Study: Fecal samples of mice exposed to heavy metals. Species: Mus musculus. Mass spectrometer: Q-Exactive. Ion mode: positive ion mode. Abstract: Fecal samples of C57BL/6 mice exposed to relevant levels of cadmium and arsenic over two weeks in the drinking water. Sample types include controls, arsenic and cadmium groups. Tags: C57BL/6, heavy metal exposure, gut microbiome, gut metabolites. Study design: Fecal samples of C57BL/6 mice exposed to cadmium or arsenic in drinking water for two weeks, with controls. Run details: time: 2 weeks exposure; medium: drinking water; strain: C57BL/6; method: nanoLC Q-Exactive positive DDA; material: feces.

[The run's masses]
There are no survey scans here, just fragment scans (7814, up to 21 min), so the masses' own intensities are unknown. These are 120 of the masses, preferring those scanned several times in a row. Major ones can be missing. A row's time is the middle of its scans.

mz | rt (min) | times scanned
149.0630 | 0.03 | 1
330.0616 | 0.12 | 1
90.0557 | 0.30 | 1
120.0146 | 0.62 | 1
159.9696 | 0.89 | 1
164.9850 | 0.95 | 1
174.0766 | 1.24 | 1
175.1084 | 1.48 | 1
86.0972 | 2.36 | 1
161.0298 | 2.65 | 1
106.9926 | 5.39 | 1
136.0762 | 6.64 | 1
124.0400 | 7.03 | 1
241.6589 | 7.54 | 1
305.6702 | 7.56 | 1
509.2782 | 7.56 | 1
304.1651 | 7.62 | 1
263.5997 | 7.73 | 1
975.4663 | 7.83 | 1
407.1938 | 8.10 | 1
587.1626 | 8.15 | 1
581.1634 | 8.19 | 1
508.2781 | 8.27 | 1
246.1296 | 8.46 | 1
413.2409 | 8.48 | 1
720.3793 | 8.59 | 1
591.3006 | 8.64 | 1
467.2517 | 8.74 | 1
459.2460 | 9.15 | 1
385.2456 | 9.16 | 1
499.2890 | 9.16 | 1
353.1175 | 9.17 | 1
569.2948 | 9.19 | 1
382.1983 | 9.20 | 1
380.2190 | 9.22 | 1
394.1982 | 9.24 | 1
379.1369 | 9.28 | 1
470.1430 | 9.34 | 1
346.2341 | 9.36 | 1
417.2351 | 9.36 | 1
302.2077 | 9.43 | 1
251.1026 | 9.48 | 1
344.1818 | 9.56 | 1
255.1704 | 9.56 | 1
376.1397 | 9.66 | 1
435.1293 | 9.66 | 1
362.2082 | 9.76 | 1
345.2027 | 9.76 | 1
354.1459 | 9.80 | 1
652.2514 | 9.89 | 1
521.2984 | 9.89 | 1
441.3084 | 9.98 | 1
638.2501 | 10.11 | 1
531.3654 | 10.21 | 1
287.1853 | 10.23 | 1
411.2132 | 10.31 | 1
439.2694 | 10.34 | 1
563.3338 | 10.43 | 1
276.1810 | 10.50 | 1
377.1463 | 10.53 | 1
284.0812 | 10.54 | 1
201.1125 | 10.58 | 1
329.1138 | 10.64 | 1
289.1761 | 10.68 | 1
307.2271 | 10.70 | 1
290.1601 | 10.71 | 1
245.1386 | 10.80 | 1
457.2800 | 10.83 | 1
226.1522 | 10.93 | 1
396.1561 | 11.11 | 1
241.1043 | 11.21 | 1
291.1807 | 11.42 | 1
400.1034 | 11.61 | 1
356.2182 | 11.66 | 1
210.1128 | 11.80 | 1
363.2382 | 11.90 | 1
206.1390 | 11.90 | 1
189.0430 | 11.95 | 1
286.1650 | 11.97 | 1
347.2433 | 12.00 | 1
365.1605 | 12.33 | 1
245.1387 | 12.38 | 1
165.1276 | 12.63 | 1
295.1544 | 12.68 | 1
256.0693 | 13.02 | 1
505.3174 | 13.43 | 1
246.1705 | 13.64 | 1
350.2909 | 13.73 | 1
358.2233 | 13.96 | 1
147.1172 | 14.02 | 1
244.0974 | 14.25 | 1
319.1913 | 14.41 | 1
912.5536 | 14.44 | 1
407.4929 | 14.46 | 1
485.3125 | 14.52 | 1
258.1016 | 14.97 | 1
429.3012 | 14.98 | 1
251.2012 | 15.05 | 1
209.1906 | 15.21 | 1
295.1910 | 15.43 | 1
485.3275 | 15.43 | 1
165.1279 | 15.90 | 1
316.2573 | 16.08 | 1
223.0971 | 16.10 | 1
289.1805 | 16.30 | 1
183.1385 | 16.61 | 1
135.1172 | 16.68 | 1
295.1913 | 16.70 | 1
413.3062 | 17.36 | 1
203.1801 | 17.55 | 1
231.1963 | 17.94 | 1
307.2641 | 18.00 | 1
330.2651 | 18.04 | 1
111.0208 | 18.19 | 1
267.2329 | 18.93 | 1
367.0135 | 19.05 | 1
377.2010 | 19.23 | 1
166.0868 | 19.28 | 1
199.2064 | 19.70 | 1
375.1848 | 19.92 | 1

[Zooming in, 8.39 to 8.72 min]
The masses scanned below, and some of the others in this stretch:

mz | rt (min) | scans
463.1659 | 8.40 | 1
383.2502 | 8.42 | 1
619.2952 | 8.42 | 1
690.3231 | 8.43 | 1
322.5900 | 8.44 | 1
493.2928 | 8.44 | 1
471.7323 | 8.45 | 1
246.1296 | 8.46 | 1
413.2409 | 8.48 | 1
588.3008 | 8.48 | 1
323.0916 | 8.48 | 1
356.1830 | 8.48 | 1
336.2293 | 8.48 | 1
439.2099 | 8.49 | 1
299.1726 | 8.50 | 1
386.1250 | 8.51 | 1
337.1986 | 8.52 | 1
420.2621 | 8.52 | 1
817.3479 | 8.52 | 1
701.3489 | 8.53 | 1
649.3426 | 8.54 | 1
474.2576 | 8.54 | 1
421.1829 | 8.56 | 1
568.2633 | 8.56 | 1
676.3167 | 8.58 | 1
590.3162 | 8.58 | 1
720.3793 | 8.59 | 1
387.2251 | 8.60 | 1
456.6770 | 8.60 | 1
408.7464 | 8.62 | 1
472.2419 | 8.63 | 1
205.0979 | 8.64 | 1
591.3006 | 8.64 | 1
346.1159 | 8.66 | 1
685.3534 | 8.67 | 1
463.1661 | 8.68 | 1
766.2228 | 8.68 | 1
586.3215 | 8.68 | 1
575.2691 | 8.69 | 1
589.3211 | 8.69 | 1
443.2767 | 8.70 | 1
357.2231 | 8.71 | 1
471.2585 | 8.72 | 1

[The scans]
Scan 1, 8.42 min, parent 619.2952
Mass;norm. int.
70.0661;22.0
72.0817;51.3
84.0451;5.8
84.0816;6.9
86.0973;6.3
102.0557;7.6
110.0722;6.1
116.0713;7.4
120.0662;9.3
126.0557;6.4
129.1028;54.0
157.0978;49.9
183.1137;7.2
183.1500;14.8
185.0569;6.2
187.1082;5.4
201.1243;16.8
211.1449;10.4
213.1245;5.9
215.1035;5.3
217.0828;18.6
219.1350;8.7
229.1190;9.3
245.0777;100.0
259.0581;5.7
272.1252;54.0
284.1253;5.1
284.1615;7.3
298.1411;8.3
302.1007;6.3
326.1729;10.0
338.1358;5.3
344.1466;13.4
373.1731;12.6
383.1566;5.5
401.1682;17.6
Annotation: Likely formula C25H42N6O12 ([M+H]+, ion C25H43N6O12+). Class: Carboxylic acids and derivatives.
Peaks:
  m/z 70.0661 C4H8N+
  m/z 72.0817 C4H10N+
  m/z 84.0451 C4H6NO+
  m/z 84.0816 C5H10N+
  m/z 86.0973 C5H12N+
  m/z 102.0557 C4H8NO2+
  m/z 110.0722 C5H8N3+
  m/z 116.0713 C5H10NO2+
  m/z 120.0662 C4H10NO3+
  m/z 126.0557 C6H8NO2+
  m/z 129.1028 C6H13N2O+
  m/z 157.0978 C7H13N2O2+
  m/z 183.1137 C9H15N2O2+
  m/z 183.1500 C10H19N2O+
  m/z 185.0569 C7H9N2O4+
  m/z 187.1082 C8H15N2O3+
  m/z 201.1243 C9H17N2O3+
  m/z 211.1449 C11H19N2O2+
  m/z 213.1245 C10H17N2O3+
  m/z 215.1035 C9H15N2O4+
  m/z 217.0828 C8H13N2O5+
  m/z 219.1350 C9H19N2O4+
  m/z 229.1190 C10H17N2O4+
  m/z 245.0777 C9H13N2O6+
  m/z 272.1252 C11H18N3O5+
  m/z 284.1253 C12H18N3O5+
  m/z 284.1615 C13H22N3O4+
  m/z 298.1411 C13H20N3O5+
  m/z 302.1007 C11H16N3O7+
  m/z 326.1729 C15H24N3O5+
  m/z 338.1358 C15H20N3O6+
  m/z 344.1466 C14H22N3O7+

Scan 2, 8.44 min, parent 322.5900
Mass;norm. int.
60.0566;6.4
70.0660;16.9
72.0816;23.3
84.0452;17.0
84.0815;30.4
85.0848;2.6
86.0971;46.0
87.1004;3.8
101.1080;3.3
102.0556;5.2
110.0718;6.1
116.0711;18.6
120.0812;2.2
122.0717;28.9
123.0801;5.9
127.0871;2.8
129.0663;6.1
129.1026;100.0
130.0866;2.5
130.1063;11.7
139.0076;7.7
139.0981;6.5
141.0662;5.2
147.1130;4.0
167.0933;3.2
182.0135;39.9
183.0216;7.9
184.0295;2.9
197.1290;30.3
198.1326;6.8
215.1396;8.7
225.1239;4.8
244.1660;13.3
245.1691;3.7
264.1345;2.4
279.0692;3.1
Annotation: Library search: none. No formula scored well. Fragments with one fitting formula: 122.0717 C6H8N3+, 116.0711 C5H10NO2+, 110.0718 C5H8N3+, 102.0556 C4H8NO2+, 86.0971 C5H12N+, 84.0815 C5H10N+, 84.0452 C4H6NO+, 72.0816 C4H10N+, 70.0660 C4H8N+.

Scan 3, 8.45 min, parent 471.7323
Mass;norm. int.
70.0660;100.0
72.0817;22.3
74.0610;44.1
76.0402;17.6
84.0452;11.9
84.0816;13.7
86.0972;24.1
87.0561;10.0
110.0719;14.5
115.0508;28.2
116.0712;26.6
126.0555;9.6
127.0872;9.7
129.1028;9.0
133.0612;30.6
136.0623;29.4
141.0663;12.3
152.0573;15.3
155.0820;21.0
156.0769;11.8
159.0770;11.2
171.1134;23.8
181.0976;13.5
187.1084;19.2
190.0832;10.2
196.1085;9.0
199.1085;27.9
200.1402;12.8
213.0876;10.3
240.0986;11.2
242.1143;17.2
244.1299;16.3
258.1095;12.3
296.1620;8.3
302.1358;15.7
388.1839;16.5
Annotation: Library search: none. No formula scored well. Fragments with one fitting formula: 159.0770 C6H11N2O3+, 156.0769 C6H10N3O2+, 141.0663 C6H9N2O2+, 116.0712 C5H10NO2+, 115.0508 C4H7N2O2+, 110.0719 C5H8N3+, 87.0561 C3H7N2O+, 86.0972 C5H12N+, 84.0816 C5H10N+, 84.0452 C4H6NO+, 76.0402 C2H6NO2+, 74.0610 C3H8NO+, 72.0817 C4H10N+, 70.0660 C4H8N+.

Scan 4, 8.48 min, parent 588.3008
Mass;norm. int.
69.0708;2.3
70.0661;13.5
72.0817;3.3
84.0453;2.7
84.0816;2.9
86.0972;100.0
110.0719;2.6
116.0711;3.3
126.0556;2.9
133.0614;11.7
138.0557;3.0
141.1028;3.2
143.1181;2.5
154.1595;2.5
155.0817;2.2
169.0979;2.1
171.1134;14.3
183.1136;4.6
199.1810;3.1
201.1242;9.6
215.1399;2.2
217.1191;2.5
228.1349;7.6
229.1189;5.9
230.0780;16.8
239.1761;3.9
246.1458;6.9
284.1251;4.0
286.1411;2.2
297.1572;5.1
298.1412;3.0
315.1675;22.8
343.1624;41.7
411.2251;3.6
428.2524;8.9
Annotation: Likely formula C24H41N7O10 ([M+H]+, ion C24H42N7O10+).
Peaks:
  m/z 70.0661 C4H8N+
  m/z 86.0972 C5H12N+
  m/z 133.0614 C4H9N2O3+
  m/z 171.1134 C8H15N2O2+
  m/z 183.1136 C9H15N2O2+
  m/z 201.1242 C9H17N2O3+
  m/z 228.1349 C10H18N3O3+
  m/z 229.1189 C10H17N2O4+
  m/z 230.0780 C8H12N3O5+
  m/z 246.1458 C10H20N3O4+
  m/z 284.1251 C12H18N3O5+

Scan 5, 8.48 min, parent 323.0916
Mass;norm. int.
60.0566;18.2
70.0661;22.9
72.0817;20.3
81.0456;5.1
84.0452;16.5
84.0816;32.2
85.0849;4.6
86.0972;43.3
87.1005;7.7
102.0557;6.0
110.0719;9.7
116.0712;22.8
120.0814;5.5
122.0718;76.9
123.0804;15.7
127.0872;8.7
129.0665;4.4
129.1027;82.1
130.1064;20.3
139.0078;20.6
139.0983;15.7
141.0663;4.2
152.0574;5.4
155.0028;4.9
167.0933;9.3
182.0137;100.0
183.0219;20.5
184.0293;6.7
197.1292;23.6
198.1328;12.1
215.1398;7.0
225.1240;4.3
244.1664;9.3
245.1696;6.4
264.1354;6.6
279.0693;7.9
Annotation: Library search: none. No formula scored well. Fragments with one fitting formula: 139.0983 C6H11N4+, 122.0718 C6H8N3+, 120.0814 C8H10N+, 116.0712 C5H10NO2+, 110.0719 C5H8N3+, 102.0557 C4H8NO2+, 86.0972 C5H12N+, 84.0816 C5H10N+, 84.0452 C4H6NO+, 81.0456 C4H5N2+, 72.0817 C4H10N+, 70.0661 C4H8N+.

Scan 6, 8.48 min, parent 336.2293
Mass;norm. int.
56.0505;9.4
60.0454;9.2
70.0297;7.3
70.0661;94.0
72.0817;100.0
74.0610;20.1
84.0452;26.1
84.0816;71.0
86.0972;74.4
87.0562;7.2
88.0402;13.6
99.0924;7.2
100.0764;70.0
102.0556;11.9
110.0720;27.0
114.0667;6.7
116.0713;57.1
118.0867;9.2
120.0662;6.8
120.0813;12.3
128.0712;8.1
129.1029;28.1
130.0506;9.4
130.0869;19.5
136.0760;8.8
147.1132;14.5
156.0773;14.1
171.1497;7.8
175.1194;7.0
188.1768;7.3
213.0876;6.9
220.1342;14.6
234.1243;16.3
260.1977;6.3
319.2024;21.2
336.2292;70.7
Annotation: Likely formula C18H29N3O3 ([M+H]+, ion C18H30N3O3+).
Peaks:
  m/z 56.0505 C3H6N+
  m/z 60.0454 C2H6NO+
  m/z 70.0297 C3H4NO+
  m/z 70.0661 C4H8N+
  m/z 72.0817 C4H10N+
  m/z 74.0610 C3H8NO+
  m/z 84.0452 C4H6NO+
  m/z 84.0816 C5H10N+
  m/z 86.0972 C5H12N+
  m/z 87.0562 C3H7N2O+
  m/z 88.0402 C3H6NO2+
  m/z 99.0924 C5H11N2+
  m/z 100.0764 C5H10NO+
  m/z 102.0556 C4H8NO2+
  m/z 110.0720 C5H8N3+
  m/z 114.0667 C4H8N3O+
  m/z 116.0713 C5H10NO2+
  m/z 118.0867 C5H12NO2+
  m/z 120.0662 C4H10NO3+
  m/z 120.0813 C8H10N+
  m/z 128.0712 C6H10NO2+
  m/z 129.1029 C6H13N2O+
  m/z 130.0506 C5H8NO3+
  m/z 130.0869 C6H12NO2+
  m/z 136.0760 C8H10NO+
  m/z 147.1132 C6H15N2O2+ (C12H15NO lost)
  m/z 156.0773 C6H10N3O2+ (C12H20O lost)
  m/z 171.1497 C9H19N2O+ (C9H11NO2 lost)
  m/z 188.1768 C9H22N3O+ (C9H8O2 lost)
  m/z 220.1342 C13H18NO2+ (C5H12N2O lost)
  m/z 234.1243 C12H16N3O2+ (C6H14O lost)
  m/z 260.1977 C12H26N3O3+ (C6H4 lost)
  m/z 319.2024 C18H27N2O3+ (NH3 lost)
  m/z 336.2292 precursor

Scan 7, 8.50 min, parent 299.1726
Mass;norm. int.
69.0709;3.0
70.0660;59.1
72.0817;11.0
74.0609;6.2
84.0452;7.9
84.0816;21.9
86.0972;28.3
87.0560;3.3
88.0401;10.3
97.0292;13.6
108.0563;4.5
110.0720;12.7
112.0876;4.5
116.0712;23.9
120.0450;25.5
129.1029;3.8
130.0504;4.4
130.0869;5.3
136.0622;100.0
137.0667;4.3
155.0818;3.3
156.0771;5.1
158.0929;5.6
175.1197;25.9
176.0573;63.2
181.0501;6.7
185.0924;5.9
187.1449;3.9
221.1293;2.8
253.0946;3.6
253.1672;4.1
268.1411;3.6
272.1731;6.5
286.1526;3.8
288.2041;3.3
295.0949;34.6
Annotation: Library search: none. No formula scored well. Fragments with one fitting formula: 158.0929 C6H12N3O2+, 156.0771 C6H10N3O2+, 116.0712 C5H10NO2+, 110.0720 C5H8N3+, 97.0292 C5H5O2+, 88.0401 C3H6NO2+, 86.0972 C5H12N+, 84.0816 C5H10N+, 84.0452 C4H6NO+, 74.0609 C3H8NO+, 72.0817 C4H10N+, 70.0660 C4H8N+.

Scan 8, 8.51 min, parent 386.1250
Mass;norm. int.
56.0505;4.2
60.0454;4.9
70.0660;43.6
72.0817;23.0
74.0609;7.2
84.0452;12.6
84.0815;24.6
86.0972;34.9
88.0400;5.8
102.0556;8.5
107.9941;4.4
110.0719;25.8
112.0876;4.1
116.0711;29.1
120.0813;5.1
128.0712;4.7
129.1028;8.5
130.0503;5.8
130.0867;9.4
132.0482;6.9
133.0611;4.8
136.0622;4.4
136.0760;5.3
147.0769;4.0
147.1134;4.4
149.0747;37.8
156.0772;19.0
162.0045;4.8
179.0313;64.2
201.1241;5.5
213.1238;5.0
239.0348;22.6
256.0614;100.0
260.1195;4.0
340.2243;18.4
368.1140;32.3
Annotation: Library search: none. Ranked ion formulas (unconfirmed): C12H24N3O9S+ 0.12. Fragments with one fitting formula: 156.0772 C6H10N3O2+, 130.0503 C5H8NO3+, 120.0813 C8H10N+, 116.0711 C5H10NO2+, 110.0719 C5H8N3+, 102.0556 C4H8NO2+, 88.0400 C3H6NO2+, 86.0972 C5H12N+, 84.0815 C5H10N+, 84.0452 C4H6NO+, 74.0609 C3H8NO+, 72.0817 C4H10N+, 70.0660 C4H8N+.

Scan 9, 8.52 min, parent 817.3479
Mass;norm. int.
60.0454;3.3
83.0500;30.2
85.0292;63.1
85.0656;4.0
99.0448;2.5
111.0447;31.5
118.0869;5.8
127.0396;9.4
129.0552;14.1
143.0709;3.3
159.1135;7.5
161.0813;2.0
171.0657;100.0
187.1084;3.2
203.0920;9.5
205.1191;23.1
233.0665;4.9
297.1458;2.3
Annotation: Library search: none. No formula scored well. Fragments with one fitting formula: 118.0869 C5H12NO2+, 111.0447 C6H7O2+, 85.0292 C4H5O2+, 83.0500 C5H7O+.

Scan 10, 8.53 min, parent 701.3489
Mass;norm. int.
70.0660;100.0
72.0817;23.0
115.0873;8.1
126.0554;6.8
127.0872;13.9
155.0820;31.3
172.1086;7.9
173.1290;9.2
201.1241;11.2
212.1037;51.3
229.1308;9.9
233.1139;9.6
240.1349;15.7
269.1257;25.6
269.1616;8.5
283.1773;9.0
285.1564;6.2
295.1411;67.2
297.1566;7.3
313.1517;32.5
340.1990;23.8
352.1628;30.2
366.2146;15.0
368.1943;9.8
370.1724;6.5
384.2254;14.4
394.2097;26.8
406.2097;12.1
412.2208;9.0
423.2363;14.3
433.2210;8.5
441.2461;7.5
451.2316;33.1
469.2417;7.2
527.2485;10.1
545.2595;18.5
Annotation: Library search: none. No formula scored well. Fragments with one fitting formula: 172.1086 C7H14N3O2+, 115.0873 C5H11N2O+, 72.0817 C4H10N+, 70.0660 C4H8N+.

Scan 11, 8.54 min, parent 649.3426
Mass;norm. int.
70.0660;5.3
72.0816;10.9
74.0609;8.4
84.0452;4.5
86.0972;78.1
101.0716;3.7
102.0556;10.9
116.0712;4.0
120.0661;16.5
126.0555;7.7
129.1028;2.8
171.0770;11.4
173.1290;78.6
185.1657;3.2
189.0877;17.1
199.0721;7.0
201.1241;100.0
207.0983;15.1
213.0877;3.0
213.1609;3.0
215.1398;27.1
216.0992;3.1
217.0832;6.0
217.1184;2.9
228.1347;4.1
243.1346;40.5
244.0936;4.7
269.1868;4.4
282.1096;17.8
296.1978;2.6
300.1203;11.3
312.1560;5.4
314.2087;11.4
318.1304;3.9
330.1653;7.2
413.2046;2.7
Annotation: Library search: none. Ranked ion formulas (unconfirmed): C27H49N6O12+ 0.10. Fragments with one fitting formula: 171.0770 C7H11N2O3+, 120.0661 C4H10NO3+, 102.0556 C4H8NO2+, 86.0972 C5H12N+, 74.0609 C3H8NO+, 72.0816 C4H10N+, 70.0660 C4H8N+.

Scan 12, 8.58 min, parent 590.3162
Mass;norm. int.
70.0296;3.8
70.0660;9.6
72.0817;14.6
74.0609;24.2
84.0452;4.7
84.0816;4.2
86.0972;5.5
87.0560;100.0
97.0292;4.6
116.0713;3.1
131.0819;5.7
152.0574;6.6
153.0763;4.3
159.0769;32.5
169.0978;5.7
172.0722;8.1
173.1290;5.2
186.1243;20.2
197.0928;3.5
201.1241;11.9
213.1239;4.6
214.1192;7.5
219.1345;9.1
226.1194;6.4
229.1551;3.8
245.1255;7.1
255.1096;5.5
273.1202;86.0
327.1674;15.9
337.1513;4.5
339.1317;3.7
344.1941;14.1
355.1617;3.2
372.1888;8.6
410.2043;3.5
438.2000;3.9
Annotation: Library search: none. No formula scored well. Fragments with one fitting formula: 172.0722 C6H10N3O3+, 159.0769 C6H11N2O3+, 131.0819 C5H11N2O2+, 87.0560 C3H7N2O+, 86.0972 C5H12N+, 74.0609 C3H8NO+, 72.0817 C4H10N+, 70.0660 C4H8N+.

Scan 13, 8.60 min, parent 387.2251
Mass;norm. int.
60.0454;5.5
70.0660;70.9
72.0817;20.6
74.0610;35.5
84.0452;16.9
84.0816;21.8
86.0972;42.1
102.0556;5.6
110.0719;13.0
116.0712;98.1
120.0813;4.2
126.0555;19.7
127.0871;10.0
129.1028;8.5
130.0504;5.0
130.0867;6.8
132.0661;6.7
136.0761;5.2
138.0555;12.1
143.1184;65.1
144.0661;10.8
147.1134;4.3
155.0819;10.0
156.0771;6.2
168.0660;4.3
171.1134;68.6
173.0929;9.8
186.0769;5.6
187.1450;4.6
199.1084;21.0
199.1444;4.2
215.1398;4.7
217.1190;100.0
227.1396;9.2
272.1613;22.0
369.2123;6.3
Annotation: Likely formula C17H30N4O6 ([M+H]+, ion C17H31N4O6+). Class: Polypeptides.
Peaks:
  m/z 60.0454 C2H6NO+
  m/z 70.0660 C4H8N+
  m/z 72.0817 C4H10N+
  m/z 74.0610 C3H8NO+
  m/z 84.0452 C4H6NO+
  m/z 84.0816 C5H10N+
  m/z 86.0972 C5H12N+
  m/z 102.0556 C4H8NO2+
  m/z 110.0719 C5H8N3+
  m/z 116.0712 C5H10NO2+
  m/z 120.0813 C8H10N+
  m/z 126.0555 C6H8NO2+
  m/z 127.0871 C6H11N2O+
  m/z 129.1028 C6H13N2O+
  m/z 130.0504 C5H8NO3+
  m/z 130.0867 C6H12NO2+
  m/z 132.0661 C5H10NO3+
  m/z 136.0761 C8H10NO+
  m/z 138.0555 C7H8NO2+
  m/z 143.1184 C7H15N2O+
  m/z 144.0661 C6H10NO3+
  m/z 147.1134 C6H15N2O2+
  m/z 155.0819 C7H11N2O2+
  m/z 156.0771 C6H10N3O2+
  m/z 168.0660 C8H10NO3+
  m/z 171.1134 C8H15N2O2+
  m/z 173.0929 C7H13N2O3+
  m/z 186.0769 C8H12NO4+
  m/z 187.1450 C9H19N2O2+
  m/z 199.1084 C9H15N2O3+ (C8H16N2O3 lost)
  m/z 199.1444 C10H19N2O2+ (C7H12N2O4 lost)
  m/z 215.1398 C10H19N2O3+ (C7H12N2O3 lost)
  m/z 217.1190 C9H17N2O4+ (C8H14N2O2 lost)
  m/z 227.1396 C11H19N2O3+ (C6H12N2O3 lost)
  m/z 272.1613 C12H22N3O4+ (C5H9NO2 lost)
Possible structures for C17H30N4O6 [M+H]+ (probability):
  CCC(C)C(NC(=O)CN)C(=O)N1CCCC1C(=O)NC(C(=O)O)C(C)O (in silico), p=0.07
  CC(C)CC(NC(=O)CN)C(=O)N1CCCC1C(=O)NC(C(=O)O)C(C)O (in silico), p=0.03
  none of these, p=0.90

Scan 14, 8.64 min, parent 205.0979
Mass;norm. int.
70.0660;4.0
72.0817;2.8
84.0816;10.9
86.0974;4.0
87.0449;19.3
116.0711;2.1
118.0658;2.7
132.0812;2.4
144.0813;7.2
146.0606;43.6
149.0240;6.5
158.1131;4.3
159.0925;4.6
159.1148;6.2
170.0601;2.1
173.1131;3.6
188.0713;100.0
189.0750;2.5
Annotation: The ion is C11H13N2O2+. Class: Indoles and derivatives.
Peaks:
  m/z 70.0660 C4H8N+ (C7H5NO2 lost)
  m/z 84.0816 C5H10N+ (C6H3NO2 lost)
  m/z 87.0449 C4H7O2+ (C7H6N2 lost)
  m/z 144.0813 C10H10N+ (CH3NO2 lost)
  m/z 146.0606 C9H8NO+ (C2H5NO lost)
  m/z 159.0925 C10H11N2+ (CH2O2 lost)
  m/z 188.0713 C11H10NO2+ (NH3 lost)

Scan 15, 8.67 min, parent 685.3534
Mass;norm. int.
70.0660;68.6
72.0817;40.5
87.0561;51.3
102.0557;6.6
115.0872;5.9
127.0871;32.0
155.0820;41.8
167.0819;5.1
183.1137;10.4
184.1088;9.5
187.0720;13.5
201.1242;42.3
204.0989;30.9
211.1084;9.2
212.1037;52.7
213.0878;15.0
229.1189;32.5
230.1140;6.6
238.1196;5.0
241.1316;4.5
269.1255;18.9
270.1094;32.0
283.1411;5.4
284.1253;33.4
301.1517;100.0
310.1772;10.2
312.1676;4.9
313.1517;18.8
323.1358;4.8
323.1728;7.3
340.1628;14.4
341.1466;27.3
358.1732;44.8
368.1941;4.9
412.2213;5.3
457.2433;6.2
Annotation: Likely formula C29H48N8O11 ([M+H]+, ion C29H49N8O11+). Class: Carboxylic acids and derivatives.
Peaks:
  m/z 70.0660 C4H8N+
  m/z 72.0817 C4H10N+
  m/z 87.0561 C3H7N2O+
  m/z 102.0557 C4H8NO2+
  m/z 115.0872 C5H11N2O+
  m/z 127.0871 C6H11N2O+
  m/z 155.0820 C7H11N2O2+
  m/z 167.0819 C8H11N2O2+
  m/z 183.1137 C9H15N2O2+
  m/z 184.1088 C8H14N3O2+
  m/z 187.0720 C7H11N2O4+
  m/z 201.1242 C9H17N2O3+
  m/z 204.0989 C7H14N3O4+
  m/z 211.1084 C10H15N2O3+
  m/z 212.1037 C9H14N3O3+
  m/z 213.0878 C9H13N2O4+
  m/z 229.1189 C10H17N2O4+
  m/z 230.1140 C9H16N3O4+
  m/z 238.1196 C11H16N3O3+
  m/z 241.1316 C10H17N4O3+
  m/z 270.1094 C11H16N3O5+
  m/z 284.1253 C12H18N3O5+
  m/z 310.1772 C15H24N3O4+

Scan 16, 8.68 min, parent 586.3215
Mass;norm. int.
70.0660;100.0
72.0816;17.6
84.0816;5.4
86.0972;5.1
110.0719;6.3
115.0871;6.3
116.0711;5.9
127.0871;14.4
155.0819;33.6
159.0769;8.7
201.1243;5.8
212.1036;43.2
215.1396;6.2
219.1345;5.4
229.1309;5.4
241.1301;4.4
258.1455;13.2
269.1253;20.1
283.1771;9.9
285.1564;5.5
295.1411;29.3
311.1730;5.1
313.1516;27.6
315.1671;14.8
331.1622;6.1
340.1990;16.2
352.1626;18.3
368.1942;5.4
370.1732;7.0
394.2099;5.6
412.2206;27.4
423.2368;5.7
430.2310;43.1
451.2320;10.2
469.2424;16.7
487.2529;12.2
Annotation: Likely formula C25H43N7O9 ([M+H]+, ion C25H44N7O9+).
Peaks:
  m/z 70.0660 C4H8N+
  m/z 72.0816 C4H10N+
  m/z 84.0816 C5H10N+
  m/z 86.0972 C5H12N+
  m/z 110.0719 C5H8N3+
  m/z 115.0871 C5H11N2O+
  m/z 116.0711 C5H10NO2+
  m/z 127.0871 C6H11N2O+
  m/z 155.0819 C7H11N2O2+
  m/z 159.0769 C6H11N2O3+
  m/z 201.1243 C9H17N2O3+
  m/z 212.1036 C9H14N3O3+
  m/z 215.1396 C10H19N2O3+
  m/z 219.1345 C9H19N2O4+
  m/z 229.1309 C9H17N4O3+
  m/z 258.1455 C11H20N3O4+
  m/z 331.1622 C13H23N4O6+
  m/z 370.1732 C15H24N5O6+
  m/z 412.2206 C18H30N5O6+ (C7H14N2O3 lost)
  m/z 430.2310 C18H32N5O7+ (C7H12N2O2 lost)
  m/z 451.2320 C20H31N6O6+ (C5H13NO3 lost)
  m/z 469.2424 C20H33N6O7+ (C5H11NO2 lost)
  m/z 487.2529 C20H35N6O8+ (C5H9NO lost)

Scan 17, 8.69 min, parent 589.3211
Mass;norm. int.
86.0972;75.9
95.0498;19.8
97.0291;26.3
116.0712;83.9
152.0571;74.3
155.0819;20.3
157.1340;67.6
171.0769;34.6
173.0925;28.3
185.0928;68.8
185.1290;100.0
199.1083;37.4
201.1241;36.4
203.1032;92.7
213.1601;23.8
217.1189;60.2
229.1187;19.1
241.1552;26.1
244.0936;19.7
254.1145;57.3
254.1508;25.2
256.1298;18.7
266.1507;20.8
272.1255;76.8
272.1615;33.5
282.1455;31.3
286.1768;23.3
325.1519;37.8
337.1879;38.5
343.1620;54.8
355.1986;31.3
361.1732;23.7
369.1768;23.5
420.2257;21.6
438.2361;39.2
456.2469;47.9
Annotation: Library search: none. Ranked ion formulas (unconfirmed): C25H45N6O10+ 0.08. Fragments with one fitting formula: 173.0925 C7H13N2O3+, 171.0769 C7H11N2O3+, 116.0712 C5H10NO2+, 97.0291 C5H5O2+, 95.0498 C6H7O+, 86.0972 C5H12N+.

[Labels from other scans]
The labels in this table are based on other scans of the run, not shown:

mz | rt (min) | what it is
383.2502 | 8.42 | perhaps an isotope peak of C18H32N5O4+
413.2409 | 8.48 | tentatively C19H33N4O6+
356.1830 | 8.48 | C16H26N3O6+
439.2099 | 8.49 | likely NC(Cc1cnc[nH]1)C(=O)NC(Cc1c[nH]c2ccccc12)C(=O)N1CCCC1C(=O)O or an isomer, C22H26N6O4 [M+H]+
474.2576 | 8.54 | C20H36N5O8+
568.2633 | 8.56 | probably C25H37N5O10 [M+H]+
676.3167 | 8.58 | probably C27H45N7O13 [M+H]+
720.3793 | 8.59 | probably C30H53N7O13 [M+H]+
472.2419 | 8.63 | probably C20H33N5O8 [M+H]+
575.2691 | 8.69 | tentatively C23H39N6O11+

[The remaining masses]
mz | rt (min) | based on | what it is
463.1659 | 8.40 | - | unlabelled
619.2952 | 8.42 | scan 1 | probably C25H42N6O12 [M+H]+
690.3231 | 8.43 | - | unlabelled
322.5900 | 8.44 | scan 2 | unlabelled
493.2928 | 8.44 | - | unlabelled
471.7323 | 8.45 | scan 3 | unlabelled
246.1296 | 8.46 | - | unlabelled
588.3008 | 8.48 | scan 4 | probably C24H41N7O10 [M+H]+
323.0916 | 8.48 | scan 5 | unlabelled
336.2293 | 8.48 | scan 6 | probably C18H29N3O3 [M+H]+
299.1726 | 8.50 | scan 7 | unlabelled
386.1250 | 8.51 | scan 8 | unlabelled
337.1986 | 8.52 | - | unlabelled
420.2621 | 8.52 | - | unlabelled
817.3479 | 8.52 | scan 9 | unlabelled
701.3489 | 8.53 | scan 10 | unlabelled
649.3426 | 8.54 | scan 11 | unlabelled
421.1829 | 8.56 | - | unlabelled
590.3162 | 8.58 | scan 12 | unlabelled
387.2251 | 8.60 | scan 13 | probably C17H30N4O6 [M+H]+
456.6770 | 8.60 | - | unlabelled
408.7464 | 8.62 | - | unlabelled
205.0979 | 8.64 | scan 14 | C11H13N2O2+
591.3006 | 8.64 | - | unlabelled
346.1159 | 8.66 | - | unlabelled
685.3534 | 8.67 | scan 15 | probably C29H48N8O11 [M+H]+
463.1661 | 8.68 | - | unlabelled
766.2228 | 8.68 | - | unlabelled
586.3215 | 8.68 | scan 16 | probably C25H43N7O9 [M+H]+
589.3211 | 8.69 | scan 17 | unlabelled
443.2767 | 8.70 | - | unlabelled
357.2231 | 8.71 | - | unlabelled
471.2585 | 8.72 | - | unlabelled